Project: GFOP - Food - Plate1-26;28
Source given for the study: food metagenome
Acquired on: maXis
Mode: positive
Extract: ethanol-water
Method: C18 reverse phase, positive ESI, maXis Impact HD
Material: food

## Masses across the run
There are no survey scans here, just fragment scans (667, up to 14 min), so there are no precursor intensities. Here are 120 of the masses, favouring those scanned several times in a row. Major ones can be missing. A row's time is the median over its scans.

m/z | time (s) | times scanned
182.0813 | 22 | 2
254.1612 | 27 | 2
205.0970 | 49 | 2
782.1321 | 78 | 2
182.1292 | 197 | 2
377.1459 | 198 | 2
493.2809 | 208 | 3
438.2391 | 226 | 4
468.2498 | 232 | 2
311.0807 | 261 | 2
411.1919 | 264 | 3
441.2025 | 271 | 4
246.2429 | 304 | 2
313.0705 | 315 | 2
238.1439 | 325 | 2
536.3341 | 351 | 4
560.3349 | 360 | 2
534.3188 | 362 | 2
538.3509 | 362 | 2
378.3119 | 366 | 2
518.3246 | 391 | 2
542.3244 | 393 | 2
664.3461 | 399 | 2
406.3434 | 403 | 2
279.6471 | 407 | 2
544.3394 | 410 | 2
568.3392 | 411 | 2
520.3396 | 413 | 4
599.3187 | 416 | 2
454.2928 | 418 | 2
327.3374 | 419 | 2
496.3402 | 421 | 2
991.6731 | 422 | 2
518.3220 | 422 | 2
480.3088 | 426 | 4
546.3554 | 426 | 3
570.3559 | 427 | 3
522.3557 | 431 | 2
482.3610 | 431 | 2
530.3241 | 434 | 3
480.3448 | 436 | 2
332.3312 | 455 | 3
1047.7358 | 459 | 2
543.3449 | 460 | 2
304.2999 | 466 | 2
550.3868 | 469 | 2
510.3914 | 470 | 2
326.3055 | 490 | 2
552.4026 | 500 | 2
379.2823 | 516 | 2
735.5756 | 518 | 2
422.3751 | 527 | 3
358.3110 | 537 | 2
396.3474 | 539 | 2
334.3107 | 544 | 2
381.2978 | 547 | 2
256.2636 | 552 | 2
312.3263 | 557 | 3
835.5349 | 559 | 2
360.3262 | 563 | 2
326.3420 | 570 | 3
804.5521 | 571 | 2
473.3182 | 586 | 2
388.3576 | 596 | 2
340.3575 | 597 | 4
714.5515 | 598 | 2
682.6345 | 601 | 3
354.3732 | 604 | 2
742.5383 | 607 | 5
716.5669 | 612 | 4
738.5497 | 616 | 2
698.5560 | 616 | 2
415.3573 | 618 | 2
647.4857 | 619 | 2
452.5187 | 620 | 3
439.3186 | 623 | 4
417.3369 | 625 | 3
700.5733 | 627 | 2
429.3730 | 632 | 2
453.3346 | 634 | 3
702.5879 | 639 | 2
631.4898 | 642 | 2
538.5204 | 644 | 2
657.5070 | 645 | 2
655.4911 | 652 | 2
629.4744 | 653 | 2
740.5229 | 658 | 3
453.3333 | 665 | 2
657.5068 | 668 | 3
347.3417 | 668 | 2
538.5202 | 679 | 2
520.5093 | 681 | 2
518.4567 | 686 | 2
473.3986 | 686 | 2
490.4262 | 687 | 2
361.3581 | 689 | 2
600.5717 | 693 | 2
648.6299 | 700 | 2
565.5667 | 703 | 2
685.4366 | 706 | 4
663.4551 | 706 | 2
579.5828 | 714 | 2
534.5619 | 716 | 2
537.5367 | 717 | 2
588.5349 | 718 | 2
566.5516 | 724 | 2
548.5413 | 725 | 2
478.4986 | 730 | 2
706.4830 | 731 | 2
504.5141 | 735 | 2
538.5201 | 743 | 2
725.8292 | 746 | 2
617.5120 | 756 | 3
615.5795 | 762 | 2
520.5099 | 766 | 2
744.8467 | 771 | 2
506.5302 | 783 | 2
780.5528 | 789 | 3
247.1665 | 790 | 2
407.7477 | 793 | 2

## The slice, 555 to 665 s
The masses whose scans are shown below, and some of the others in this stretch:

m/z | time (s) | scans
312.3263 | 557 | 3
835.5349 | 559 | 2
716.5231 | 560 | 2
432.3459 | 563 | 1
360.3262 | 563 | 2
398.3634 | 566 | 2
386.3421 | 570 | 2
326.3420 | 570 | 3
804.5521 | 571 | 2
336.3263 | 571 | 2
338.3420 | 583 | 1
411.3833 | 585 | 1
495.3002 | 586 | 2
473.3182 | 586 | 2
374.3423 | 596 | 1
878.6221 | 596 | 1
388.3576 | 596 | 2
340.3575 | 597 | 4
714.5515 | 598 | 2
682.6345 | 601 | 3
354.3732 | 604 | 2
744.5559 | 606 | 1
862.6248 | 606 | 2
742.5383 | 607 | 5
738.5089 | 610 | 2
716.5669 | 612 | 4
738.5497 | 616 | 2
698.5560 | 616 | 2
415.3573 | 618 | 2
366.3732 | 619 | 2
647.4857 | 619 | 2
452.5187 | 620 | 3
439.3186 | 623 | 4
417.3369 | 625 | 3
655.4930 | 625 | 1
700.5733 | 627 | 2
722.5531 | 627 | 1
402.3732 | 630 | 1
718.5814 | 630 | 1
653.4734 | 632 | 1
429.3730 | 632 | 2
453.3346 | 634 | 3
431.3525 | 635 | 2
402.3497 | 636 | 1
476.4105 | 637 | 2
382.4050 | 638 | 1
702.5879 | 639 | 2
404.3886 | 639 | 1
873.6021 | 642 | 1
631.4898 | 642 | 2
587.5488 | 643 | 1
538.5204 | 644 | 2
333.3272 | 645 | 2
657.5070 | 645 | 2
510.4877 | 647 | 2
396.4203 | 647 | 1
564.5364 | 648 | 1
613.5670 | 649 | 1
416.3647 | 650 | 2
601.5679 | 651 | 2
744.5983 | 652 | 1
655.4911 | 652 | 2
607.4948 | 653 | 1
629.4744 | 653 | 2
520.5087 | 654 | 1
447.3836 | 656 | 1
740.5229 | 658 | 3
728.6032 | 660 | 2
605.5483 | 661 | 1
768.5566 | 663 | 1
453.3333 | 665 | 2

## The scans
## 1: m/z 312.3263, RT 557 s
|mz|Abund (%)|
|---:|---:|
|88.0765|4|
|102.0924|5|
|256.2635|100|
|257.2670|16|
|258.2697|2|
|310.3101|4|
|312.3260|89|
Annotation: Ion C20H42NO+, likely [M+H]+ of C20H41NO; structure open.
Fragment ions:
88.0765 C4H10NO+
102.0924 C5H12NO+
256.2635 C16H34NO+
312.3260 C20H42NO+ (precursor)
Chance of each structure for C20H41NO [M+H]+:
Palmitamide, N-isobutyl-, CCCCCCCCCCCCCCCC(=O)NCC(C)C (0.09)
N-butylhexadecanamide, CCCCCCCCCCCCCCCC(=O)NCCCC (0.08)
other (0.83)

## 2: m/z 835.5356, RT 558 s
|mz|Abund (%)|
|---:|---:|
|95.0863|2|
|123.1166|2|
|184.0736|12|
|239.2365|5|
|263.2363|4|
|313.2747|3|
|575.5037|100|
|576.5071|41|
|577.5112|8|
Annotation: A weak lead: PI 34:2, C43H79O13P, [M+H]+.
Fragment ions:
239.2365 C16H31O+
575.5037 C37H67O4+

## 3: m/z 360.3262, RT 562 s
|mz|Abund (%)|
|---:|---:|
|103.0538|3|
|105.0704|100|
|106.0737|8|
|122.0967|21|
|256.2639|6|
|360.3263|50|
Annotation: [M+H]+ of C24H41NO; probably C16 0 N-Acyl 2-phenylethylamine, CCCCCCCCCCCCCCCC(=O)NCCc1ccccc1 or a near isomer. Likely class: Fatty Acyls.
Fragment ions:
105.0704 C8H9+
122.0967 C8H12N+
256.2639 C16H34NO+
360.3263 C24H42NO+ (precursor)

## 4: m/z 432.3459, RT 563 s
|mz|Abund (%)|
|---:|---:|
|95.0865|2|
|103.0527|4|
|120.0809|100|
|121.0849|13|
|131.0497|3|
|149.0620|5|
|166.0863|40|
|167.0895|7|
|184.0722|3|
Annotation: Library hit: CCCCCCCCCCCCCCCCCC(=O)NC(Cc1ccccc1)C(=O)O; C27H45NO3; [M+H]+. Chain, branch and double-bond positions are not determined.
Fragment ions:
95.0865 C7H11+
120.0809 C8H10N+
131.0497 C9H7O+
166.0863 C9H12NO2+

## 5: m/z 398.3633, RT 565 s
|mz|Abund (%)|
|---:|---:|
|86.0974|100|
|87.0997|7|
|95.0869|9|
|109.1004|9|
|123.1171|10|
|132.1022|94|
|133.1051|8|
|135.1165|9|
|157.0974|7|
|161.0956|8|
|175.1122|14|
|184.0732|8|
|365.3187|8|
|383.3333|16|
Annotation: [M+H]+ of C24H47NO3; probably 4-methyl-2-(octadecanoylamino)pentanoic acid, CCCCCCCCCCCCCCCCCC(=O)NC(CC(C)C)C(=O)O or a near isomer. A better scan would help confirm this.
Fragment ions:
86.0974 C5H12N+
109.1004 C8H13+
123.1171 C9H15+
132.1022 C6H14NO2+
135.1165 C10H15+
161.0956 C11H13O+
175.1122 C12H15O+
Chance of each structure for C24H47NO3 [M+H]+:
4-methyl-2-(octadecanoylamino)pentanoic acid, CCCCCCCCCCCCCCCCCC(=O)NC(CC(C)C)C(=O)O (0.28)
other (0.72)

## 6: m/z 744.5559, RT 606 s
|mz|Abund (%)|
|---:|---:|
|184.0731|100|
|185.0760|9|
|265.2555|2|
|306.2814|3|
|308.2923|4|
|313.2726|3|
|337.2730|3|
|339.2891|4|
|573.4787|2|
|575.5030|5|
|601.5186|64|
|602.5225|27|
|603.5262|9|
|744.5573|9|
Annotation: Ion formula C41H79NO8P+; adduct and structure open. Likely class: Glycerophospholipids.
Fragment ions:
184.0731 C5H15NO4P+
339.2891 C21H39O3+
575.5030 C37H67O4+
601.5186 C39H69O4+
744.5573 C41H79NO8P+ (precursor)

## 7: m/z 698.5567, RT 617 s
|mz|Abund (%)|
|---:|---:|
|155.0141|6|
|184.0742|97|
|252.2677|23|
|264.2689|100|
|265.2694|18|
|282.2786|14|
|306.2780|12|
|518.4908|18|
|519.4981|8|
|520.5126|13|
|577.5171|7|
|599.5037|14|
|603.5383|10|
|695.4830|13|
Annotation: Fragments are those of a hexosylceramide. Mass fits HexCer 18:1;O2/16:1, C40H75NO8, as [M+H]+. Double-bond positions are not determined.
Fragment ions:
264.2689 C18H34N+
599.5037 C39H67O4+

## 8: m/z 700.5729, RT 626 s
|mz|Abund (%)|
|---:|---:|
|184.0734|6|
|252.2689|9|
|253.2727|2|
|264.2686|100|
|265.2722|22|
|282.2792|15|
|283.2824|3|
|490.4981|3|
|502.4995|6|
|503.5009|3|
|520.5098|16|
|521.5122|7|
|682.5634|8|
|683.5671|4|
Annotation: HexCer 18:1;O2/16:0, C40H77NO8, [M+H]+; hexosylceramide by its class-specific fragments.
Fragment ions:
252.2689 C17H34N+
264.2686 C18H34N+
282.2792 C18H36NO+
502.4995 C34H64NO+
520.5098 C34H66NO2+
682.5634 C40H76NO7+

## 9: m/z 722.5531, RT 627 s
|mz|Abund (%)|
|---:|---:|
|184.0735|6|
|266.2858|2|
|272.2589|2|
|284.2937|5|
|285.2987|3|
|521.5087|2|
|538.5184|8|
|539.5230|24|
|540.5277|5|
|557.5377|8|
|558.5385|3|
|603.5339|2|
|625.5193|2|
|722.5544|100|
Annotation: Appears at about the same time as scan 8, and together they fit one molecule, C40H77NO8, as [M+H]+ there and [M+Na]+ here. The ion is then C40H77NNaO8+.

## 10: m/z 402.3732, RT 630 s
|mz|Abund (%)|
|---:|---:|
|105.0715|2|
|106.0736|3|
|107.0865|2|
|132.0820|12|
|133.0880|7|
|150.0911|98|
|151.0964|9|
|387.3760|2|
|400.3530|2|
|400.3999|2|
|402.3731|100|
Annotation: Ion C27H48NO+, likely [M+H]+ of C27H47NO; structure open. A better scan would help confirm this.
Fragment ions:
132.0820 C9H10N+
150.0911 C9H12NO+
402.3731 C27H48NO+ (precursor)
Chance of each structure for C27H47NO [M+H]+:
CCCCCCCCCCCCCCCCCC(=O)N(C)CCc1ccccc1 (in silico) (0.19)
other (0.81)

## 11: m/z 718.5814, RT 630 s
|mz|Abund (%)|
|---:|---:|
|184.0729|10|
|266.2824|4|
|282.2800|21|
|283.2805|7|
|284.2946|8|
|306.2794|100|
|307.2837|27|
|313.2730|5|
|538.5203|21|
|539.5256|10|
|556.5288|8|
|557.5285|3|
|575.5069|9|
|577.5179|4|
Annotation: A weak lead: HexCer 34:0;O3, C40H79NO9, [M+H]+. A better scan would help confirm this.
Fragment ions:
282.2800 C18H36NO+
284.2946 C18H38NO+
306.2794 C20H36NO+
538.5203 C34H68NO3+

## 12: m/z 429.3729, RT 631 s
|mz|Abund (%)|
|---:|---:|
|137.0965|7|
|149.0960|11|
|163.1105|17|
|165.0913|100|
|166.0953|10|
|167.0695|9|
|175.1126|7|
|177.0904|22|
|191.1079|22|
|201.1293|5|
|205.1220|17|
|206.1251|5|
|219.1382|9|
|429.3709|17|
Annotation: Best ion formula, uncertain: C29H49O2+.
Fragment ions:
137.0965 C9H13O+
149.0960 C10H13O+
165.0913 C10H13O2+
175.1126 C12H15O+
177.0904 C11H13O2+
191.1079 C12H15O2+
205.1220 C13H17O2+
219.1382 C14H19O2+
429.3709 C29H49O2+ (precursor)

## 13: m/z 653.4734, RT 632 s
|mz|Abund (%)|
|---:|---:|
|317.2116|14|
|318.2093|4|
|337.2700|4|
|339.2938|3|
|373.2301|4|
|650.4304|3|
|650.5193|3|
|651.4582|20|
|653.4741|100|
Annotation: Best ion formula, uncertain: C39H66NaO6+. A better scan would help confirm this.

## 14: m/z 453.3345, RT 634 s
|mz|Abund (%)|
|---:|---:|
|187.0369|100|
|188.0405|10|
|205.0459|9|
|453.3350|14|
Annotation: Best ion formula, uncertain: C28H46NaO3+.
Fragment ions:
187.0369 C9H8NaO3+
453.3350 C28H46NaO3+ (precursor)
Chance of each structure for C28H46O3 [M+Na]+:
Cc1c(O)cc2c(c1C=O)OC(C)(CCCC(C)CCCC(C)CCCC(C)C)CC2 (0.11)
Cc1cc(O)c(C=O)c2c1OC(C)(CCCC(C)CCCC(C)CCCC(C)C)CC2 (0.10)
CC(=O)c1c(O)ccc2c1OC(C)(CCCC(C)CCCC(C)CCCC(C)C)CC2 (0.06)
CC(=O)c1cc2c(cc1O)OC(C)(CCCC(C)CCCC(C)CCCC(C)C)CC2 (0.04)
other (0.69)

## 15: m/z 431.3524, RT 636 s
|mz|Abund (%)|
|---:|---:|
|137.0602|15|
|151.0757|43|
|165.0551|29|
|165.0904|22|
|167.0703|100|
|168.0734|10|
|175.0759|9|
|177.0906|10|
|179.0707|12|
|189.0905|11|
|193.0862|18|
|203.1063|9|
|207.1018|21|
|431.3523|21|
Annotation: Best ion formula, uncertain: C28H47O3+.
Fragment ions:
137.0602 C8H9O2+
151.0757 C9H11O2+
165.0551 C9H9O3+
165.0904 C10H13O2+
167.0703 C9H11O3+
175.0759 C11H11O2+
177.0906 C11H13O2+
179.0707 C10H11O3+
189.0905 C12H13O2+
193.0862 C11H13O3+
203.1063 C13H15O2+
207.1018 C12H15O3+
431.3523 C28H47O3+ (precursor)

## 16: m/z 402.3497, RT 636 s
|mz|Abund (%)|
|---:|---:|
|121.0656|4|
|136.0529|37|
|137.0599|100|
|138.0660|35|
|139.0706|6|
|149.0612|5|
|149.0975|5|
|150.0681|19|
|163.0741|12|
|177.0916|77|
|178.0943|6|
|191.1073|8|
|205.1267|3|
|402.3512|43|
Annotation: Candidate ion formulas, none certain: C23H49NO2P+ 0.10.

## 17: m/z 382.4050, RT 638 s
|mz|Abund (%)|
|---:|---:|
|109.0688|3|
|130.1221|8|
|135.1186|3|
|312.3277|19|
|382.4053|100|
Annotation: Ion formula C25H52NO+; adduct and structure open.
Fragment ions:
130.1221 C7H16NO+
312.3277 C20H42NO+
382.4053 C25H52NO+ (precursor)
Chance of each structure for C25H51NO [M+H]+:
amylamine-C20:0, CCCCCCCCCCCCCCCCCCCC(=O)NCCCCC (0.35)
other (0.65)

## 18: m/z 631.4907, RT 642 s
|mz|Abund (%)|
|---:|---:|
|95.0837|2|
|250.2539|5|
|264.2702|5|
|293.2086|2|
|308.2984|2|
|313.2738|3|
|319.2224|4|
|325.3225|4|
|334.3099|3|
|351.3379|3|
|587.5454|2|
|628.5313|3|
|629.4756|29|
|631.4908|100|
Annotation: Ion formula C37H68NaO6+; adduct and structure open. A better scan would help confirm this.

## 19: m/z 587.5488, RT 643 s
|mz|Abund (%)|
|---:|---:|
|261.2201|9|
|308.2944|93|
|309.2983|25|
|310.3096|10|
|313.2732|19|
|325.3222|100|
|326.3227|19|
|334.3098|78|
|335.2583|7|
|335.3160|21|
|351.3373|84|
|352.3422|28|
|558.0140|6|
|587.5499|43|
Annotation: Ion C38H71N2O2+, likely [M+H]+ of C38H70N2O2; structure open.
Fragment ions:
308.2944 C20H38NO+
325.3222 C20H41N2O+
351.3373 C22H43N2O+
587.5499 C38H71N2O2+ (precursor)
Chance of each structure for C38H70N2O2 [M+H]+:
CCCCCC=CCC=CCCCCCCCC(=O)NCCCCNC(=O)CCCCCCCC=CCCCCCC (in silico) (0.16)
other (0.84)

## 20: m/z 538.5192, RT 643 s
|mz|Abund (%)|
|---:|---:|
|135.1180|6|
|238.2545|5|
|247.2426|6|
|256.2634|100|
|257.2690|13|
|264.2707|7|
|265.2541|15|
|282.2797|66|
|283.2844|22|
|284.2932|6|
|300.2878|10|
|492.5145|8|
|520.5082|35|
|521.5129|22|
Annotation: Ion C34H68NO3+, likely [M+H]+ of C34H67NO3; structure open.
Fragment ions:
135.1180 C10H15+
247.2426 C18H31+
256.2634 C16H34NO+
265.2541 C18H33O+
282.2797 C18H36NO+
492.5145 C33H66NO+
520.5082 C34H66NO2+

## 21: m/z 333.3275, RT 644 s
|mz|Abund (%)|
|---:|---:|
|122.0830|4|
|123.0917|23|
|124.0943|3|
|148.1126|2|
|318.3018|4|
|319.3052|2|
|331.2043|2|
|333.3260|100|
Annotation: By mass alone: 148.1126 C10H14N+, 123.0917 C7H11N2+. Candidate ion formulas, none certain: C22H41N2+ 0.18.

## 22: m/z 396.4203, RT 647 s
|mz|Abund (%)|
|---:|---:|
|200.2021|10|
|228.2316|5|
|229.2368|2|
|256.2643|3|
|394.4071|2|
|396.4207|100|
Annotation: Ion C26H54NO+, likely [M+H]+ of C26H53NO; structure open. Likely class: Fatty Acyls.
Fragment ions:
200.2021 C12H26NO+
256.2643 C16H34NO+
396.4207 C26H54NO+ (precursor)
Chance of each structure for C26H53NO [M+H]+:
N-tetradecyldodecanamide, CCCCCCCCCCCCCCNC(=O)CCCCCCCCCCC (0.44)
N-dodecyltetradecanamide, CCCCCCCCCCCCCC(=O)NCCCCCCCCCCCC (0.27)
N-octyloctadecanamide, CCCCCCCCCCCCCCCCCC(=O)NCCCCCCCC (0.03)
other (0.26)

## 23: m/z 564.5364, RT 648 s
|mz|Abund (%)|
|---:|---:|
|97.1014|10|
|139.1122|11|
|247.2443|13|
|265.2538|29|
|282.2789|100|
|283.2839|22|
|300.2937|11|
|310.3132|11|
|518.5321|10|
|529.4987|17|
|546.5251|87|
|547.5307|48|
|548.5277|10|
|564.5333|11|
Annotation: Likely the lipid Cer 36:2;O2 (C36H69NO3, [M+H]+).
Fragment ions:
97.1014 C7H13+
139.1122 C9H15O+
265.2538 C18H33O+
282.2789 C18H36NO+
518.5321 C35H68NO+
529.4987 C36H65O2+
546.5251 C36H68NO2+
564.5333 C36H70NO3+ (precursor)

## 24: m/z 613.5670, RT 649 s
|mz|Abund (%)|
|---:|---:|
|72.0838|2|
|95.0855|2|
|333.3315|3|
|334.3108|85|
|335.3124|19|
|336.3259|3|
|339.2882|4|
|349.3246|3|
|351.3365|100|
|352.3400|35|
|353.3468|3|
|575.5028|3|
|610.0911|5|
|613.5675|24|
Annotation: Best ion formula, uncertain: C40H73N2O2+. This ion alone may not settle the call.
Fragment ions:
334.3108 C22H40NO+
351.3365 C22H43N2O+
613.5675 C40H73N2O2+ (precursor)

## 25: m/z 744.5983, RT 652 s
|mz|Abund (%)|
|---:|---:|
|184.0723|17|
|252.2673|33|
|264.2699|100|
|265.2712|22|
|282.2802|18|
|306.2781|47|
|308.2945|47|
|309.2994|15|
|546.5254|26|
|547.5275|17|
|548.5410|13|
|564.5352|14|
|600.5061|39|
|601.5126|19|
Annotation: A weak lead: HexCer 36:1;O3, C42H81NO9, [M+H]+.

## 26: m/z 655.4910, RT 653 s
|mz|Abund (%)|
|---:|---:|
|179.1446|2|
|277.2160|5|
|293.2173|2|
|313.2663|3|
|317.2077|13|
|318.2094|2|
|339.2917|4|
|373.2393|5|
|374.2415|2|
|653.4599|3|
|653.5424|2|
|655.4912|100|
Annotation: Best ion formula, uncertain: C39H68NaO6+. A better scan would help confirm this.

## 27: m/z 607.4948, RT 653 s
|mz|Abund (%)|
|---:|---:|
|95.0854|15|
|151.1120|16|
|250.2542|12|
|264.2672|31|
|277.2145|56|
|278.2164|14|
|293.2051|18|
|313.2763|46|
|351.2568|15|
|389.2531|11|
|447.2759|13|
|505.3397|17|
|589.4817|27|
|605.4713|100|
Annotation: Best ion formula, uncertain: C37H67O6+. This ion alone may not settle the call.

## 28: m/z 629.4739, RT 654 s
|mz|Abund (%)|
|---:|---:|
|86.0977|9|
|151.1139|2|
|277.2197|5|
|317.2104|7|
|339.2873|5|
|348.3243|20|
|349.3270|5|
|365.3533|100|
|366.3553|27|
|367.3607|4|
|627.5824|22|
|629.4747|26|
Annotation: Best ion formula, uncertain: C37H66NaO6+. A better scan would help confirm this. Some main peaks are unassigned, so the spectrum may be mixed.

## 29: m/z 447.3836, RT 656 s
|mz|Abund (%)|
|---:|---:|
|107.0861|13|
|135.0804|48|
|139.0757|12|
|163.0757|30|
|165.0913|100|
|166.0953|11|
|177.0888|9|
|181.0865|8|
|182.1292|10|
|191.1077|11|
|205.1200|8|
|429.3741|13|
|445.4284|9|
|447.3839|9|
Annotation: Ion C29H51O3+, likely [M+H]+ of C29H50O3; structure open. Likely class: Prenol lipids.
Fragment ions:
107.0861 C8H11+
135.0804 C9H11O+
139.0757 C8H11O2+
163.0757 C10H11O2+
165.0913 C10H13O2+
181.0865 C10H13O3+
191.1077 C12H15O2+
429.3741 C29H49O2+
447.3839 C29H51O3+ (precursor)
Chance of each structure for C29H50O3 [M+H]+:
Tocopherylquinone, CC1=C(C)C(=O)C(CCC(C)(O)CCCC(C)CCCC(C)CCCC(C)C)=C(C)C1=O (0.50)
CC1=C(C)C(=O)C2(CCC(C)CCCC(C)CCCC(C)CCCC(C)C)OC2(C)C1=O (0.06)
CC1=C(C)C2=C(CCC(C)(CCCC(C)CCCC(C)CCCC(C)C)O2)C(C)(O)C1=O (0.06)
Cc1c(O)c(C)c2c(c1CO)OC(C)(CCCC(C)CCCC(C)CCCC(C)C)CC2 (0.05)
CC1=C(C)C(C)(O)C(=O)C2=C1OC(C)(CCCC(C)CCCC(C)CCCC(C)C)CC2 (0.04)
other (0.29)

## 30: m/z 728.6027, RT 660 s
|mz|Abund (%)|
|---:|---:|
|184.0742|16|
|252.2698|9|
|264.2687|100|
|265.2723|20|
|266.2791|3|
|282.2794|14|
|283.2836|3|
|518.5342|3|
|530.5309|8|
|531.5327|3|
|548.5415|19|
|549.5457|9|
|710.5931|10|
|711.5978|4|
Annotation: hexosylceramide; HexCer 18:1;O2/18:0; C42H81NO8; [M+H]+. Double-bond positions are not determined.
Fragment ions:
252.2698 C17H34N+
264.2687 C18H34N+
282.2794 C18H36NO+
530.5309 C36H68NO+
548.5415 C36H70NO2+
710.5931 C42H80NO7+

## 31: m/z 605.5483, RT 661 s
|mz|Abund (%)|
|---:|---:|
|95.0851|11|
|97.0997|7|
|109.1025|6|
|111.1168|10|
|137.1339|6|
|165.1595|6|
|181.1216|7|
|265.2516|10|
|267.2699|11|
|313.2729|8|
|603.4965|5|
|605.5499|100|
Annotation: Ion C37H74NaO4+, likely [M+Na]+ of C37H74O4; structure open.

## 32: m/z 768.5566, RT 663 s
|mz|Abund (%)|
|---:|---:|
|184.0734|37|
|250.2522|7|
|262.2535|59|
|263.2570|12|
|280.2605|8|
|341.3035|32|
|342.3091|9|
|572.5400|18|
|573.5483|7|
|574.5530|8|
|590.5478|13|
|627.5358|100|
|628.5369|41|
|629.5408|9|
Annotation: Ion formula C43H79NO8P+; adduct and structure open. Likely class: Glycerophospholipids.
Fragment ions:
184.0734 C5H15NO4P+
262.2535 C18H32N+
572.5400 C38H70NO2+
627.5358 C41H71O4+

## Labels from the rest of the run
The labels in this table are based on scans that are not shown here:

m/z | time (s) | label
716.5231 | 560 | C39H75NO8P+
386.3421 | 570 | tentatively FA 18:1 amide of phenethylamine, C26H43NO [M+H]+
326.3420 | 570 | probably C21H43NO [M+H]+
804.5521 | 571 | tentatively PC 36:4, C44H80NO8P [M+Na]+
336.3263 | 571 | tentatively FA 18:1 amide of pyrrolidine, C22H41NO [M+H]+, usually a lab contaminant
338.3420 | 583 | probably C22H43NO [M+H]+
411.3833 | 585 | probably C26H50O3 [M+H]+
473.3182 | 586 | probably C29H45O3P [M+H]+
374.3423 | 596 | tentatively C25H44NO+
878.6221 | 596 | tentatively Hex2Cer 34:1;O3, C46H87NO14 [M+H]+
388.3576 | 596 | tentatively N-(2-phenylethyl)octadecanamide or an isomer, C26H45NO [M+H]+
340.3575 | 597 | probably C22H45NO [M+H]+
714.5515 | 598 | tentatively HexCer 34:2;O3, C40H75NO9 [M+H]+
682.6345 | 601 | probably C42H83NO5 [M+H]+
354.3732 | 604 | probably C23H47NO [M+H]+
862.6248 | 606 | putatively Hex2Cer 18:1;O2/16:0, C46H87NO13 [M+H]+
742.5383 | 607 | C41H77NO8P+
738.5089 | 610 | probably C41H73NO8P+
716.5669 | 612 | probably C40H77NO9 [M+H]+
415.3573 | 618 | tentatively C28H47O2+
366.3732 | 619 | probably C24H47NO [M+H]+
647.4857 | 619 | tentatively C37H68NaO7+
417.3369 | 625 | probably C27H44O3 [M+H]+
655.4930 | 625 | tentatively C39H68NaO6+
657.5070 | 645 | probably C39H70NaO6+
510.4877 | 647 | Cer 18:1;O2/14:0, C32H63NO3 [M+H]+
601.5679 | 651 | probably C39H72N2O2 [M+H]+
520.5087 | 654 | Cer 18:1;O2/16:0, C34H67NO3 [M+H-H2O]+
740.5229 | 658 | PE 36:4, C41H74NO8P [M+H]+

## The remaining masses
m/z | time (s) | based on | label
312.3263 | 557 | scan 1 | probably C20H41NO [M+H]+
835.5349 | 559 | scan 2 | tentatively PI 34:2, C43H79O13P [M+H]+
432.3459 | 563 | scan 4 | putatively CCCCCCCCCCCCCCCCCC(=O)NC(Cc1ccccc1)C(=O)O or an isomer, C27H45NO3 [M+H]+
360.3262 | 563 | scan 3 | likely C16 0 N-Acyl 2-phenylethylamine or an isomer, C24H41NO [M+H]+
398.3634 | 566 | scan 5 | likely 4-methyl-2-(octadecanoylamino)pentanoic acid or an isomer, C24H47NO3 [M+H]+
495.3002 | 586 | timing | probably [M+Na]+ of the molecule that gives 473.3182 (C29H45O3P)
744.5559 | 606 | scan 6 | C41H79NO8P+
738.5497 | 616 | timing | probably [M+Na]+ of the molecule that gives 716.5669 (C40H77NO9)
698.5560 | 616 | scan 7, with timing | HexCer 18:1;O2/16:1, C40H75NO8 [M+H]+, though it may just be [M+H-H2O]+ of the molecule that gives 716.5669 (C40H77NO9)
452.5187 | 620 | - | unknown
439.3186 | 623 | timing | probably [M+Na]+ of the molecule that gives 417.3369 (C27H44O3)
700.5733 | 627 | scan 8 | HexCer 18:1;O2/16:0, C40H77NO8 [M+H]+
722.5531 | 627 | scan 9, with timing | probably [M+Na]+ of the molecule that gives 700.5733 (HexCer 18:1;O2/16:0)
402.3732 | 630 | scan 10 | probably C27H47NO [M+H]+
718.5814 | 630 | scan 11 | tentatively HexCer 34:0;O3, C40H79NO9 [M+H]+
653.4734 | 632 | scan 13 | tentatively C39H66NaO6+
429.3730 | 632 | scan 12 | tentatively C29H49O2+
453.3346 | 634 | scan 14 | tentatively C28H46NaO3+
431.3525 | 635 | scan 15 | tentatively C28H47O3+
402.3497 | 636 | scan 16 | unknown
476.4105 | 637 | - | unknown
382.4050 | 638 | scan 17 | C25H52NO+
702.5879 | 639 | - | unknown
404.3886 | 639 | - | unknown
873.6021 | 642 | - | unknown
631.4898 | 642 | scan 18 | probably C37H68NaO6+
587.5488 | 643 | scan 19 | probably C38H70N2O2 [M+H]+
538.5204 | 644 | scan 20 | probably C34H67NO3 [M+H]+
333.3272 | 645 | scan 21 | unknown
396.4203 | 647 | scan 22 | probably C26H53NO [M+H]+
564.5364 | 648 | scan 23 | likely Cer 36:2;O2, C36H69NO3 [M+H]+
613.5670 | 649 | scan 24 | tentatively C40H73N2O2+
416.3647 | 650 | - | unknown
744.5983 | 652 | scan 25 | tentatively HexCer 36:1;O3, C42H81NO9 [M+H]+
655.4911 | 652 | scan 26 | tentatively C39H68NaO6+
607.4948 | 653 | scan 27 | tentatively C37H67O6+
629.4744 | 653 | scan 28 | tentatively C37H66NaO6+ (the spectrum may be mixed)
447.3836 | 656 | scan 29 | probably C29H50O3 [M+H]+
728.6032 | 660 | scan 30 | HexCer 18:1;O2/18:0, C42H81NO8 [M+H]+
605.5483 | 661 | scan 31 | probably C37H74O4 [M+Na]+
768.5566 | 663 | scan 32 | C43H79NO8P+
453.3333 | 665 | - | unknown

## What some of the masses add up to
- At 586 s, 2 masses probably come from one molecule, C29H45O3P: 473.3182 [M+H]+ and 495.3002 [M+Na]+.
- At 612 s, 2 masses probably come from one molecule, C40H77NO9: 716.5669 [M+H]+ and 738.5497 [M+Na]+.
- At 625 s, 2 masses probably come from one molecule, C27H44O3: 417.3369 [M+H]+ and 439.3186 [M+Na]+.
- At 627 s, 2 masses probably come from one molecule, HexCer 18:1;O2/16:0 (C40H77NO8): 700.5733 [M+H]+ and 722.5531 [M+Na]+.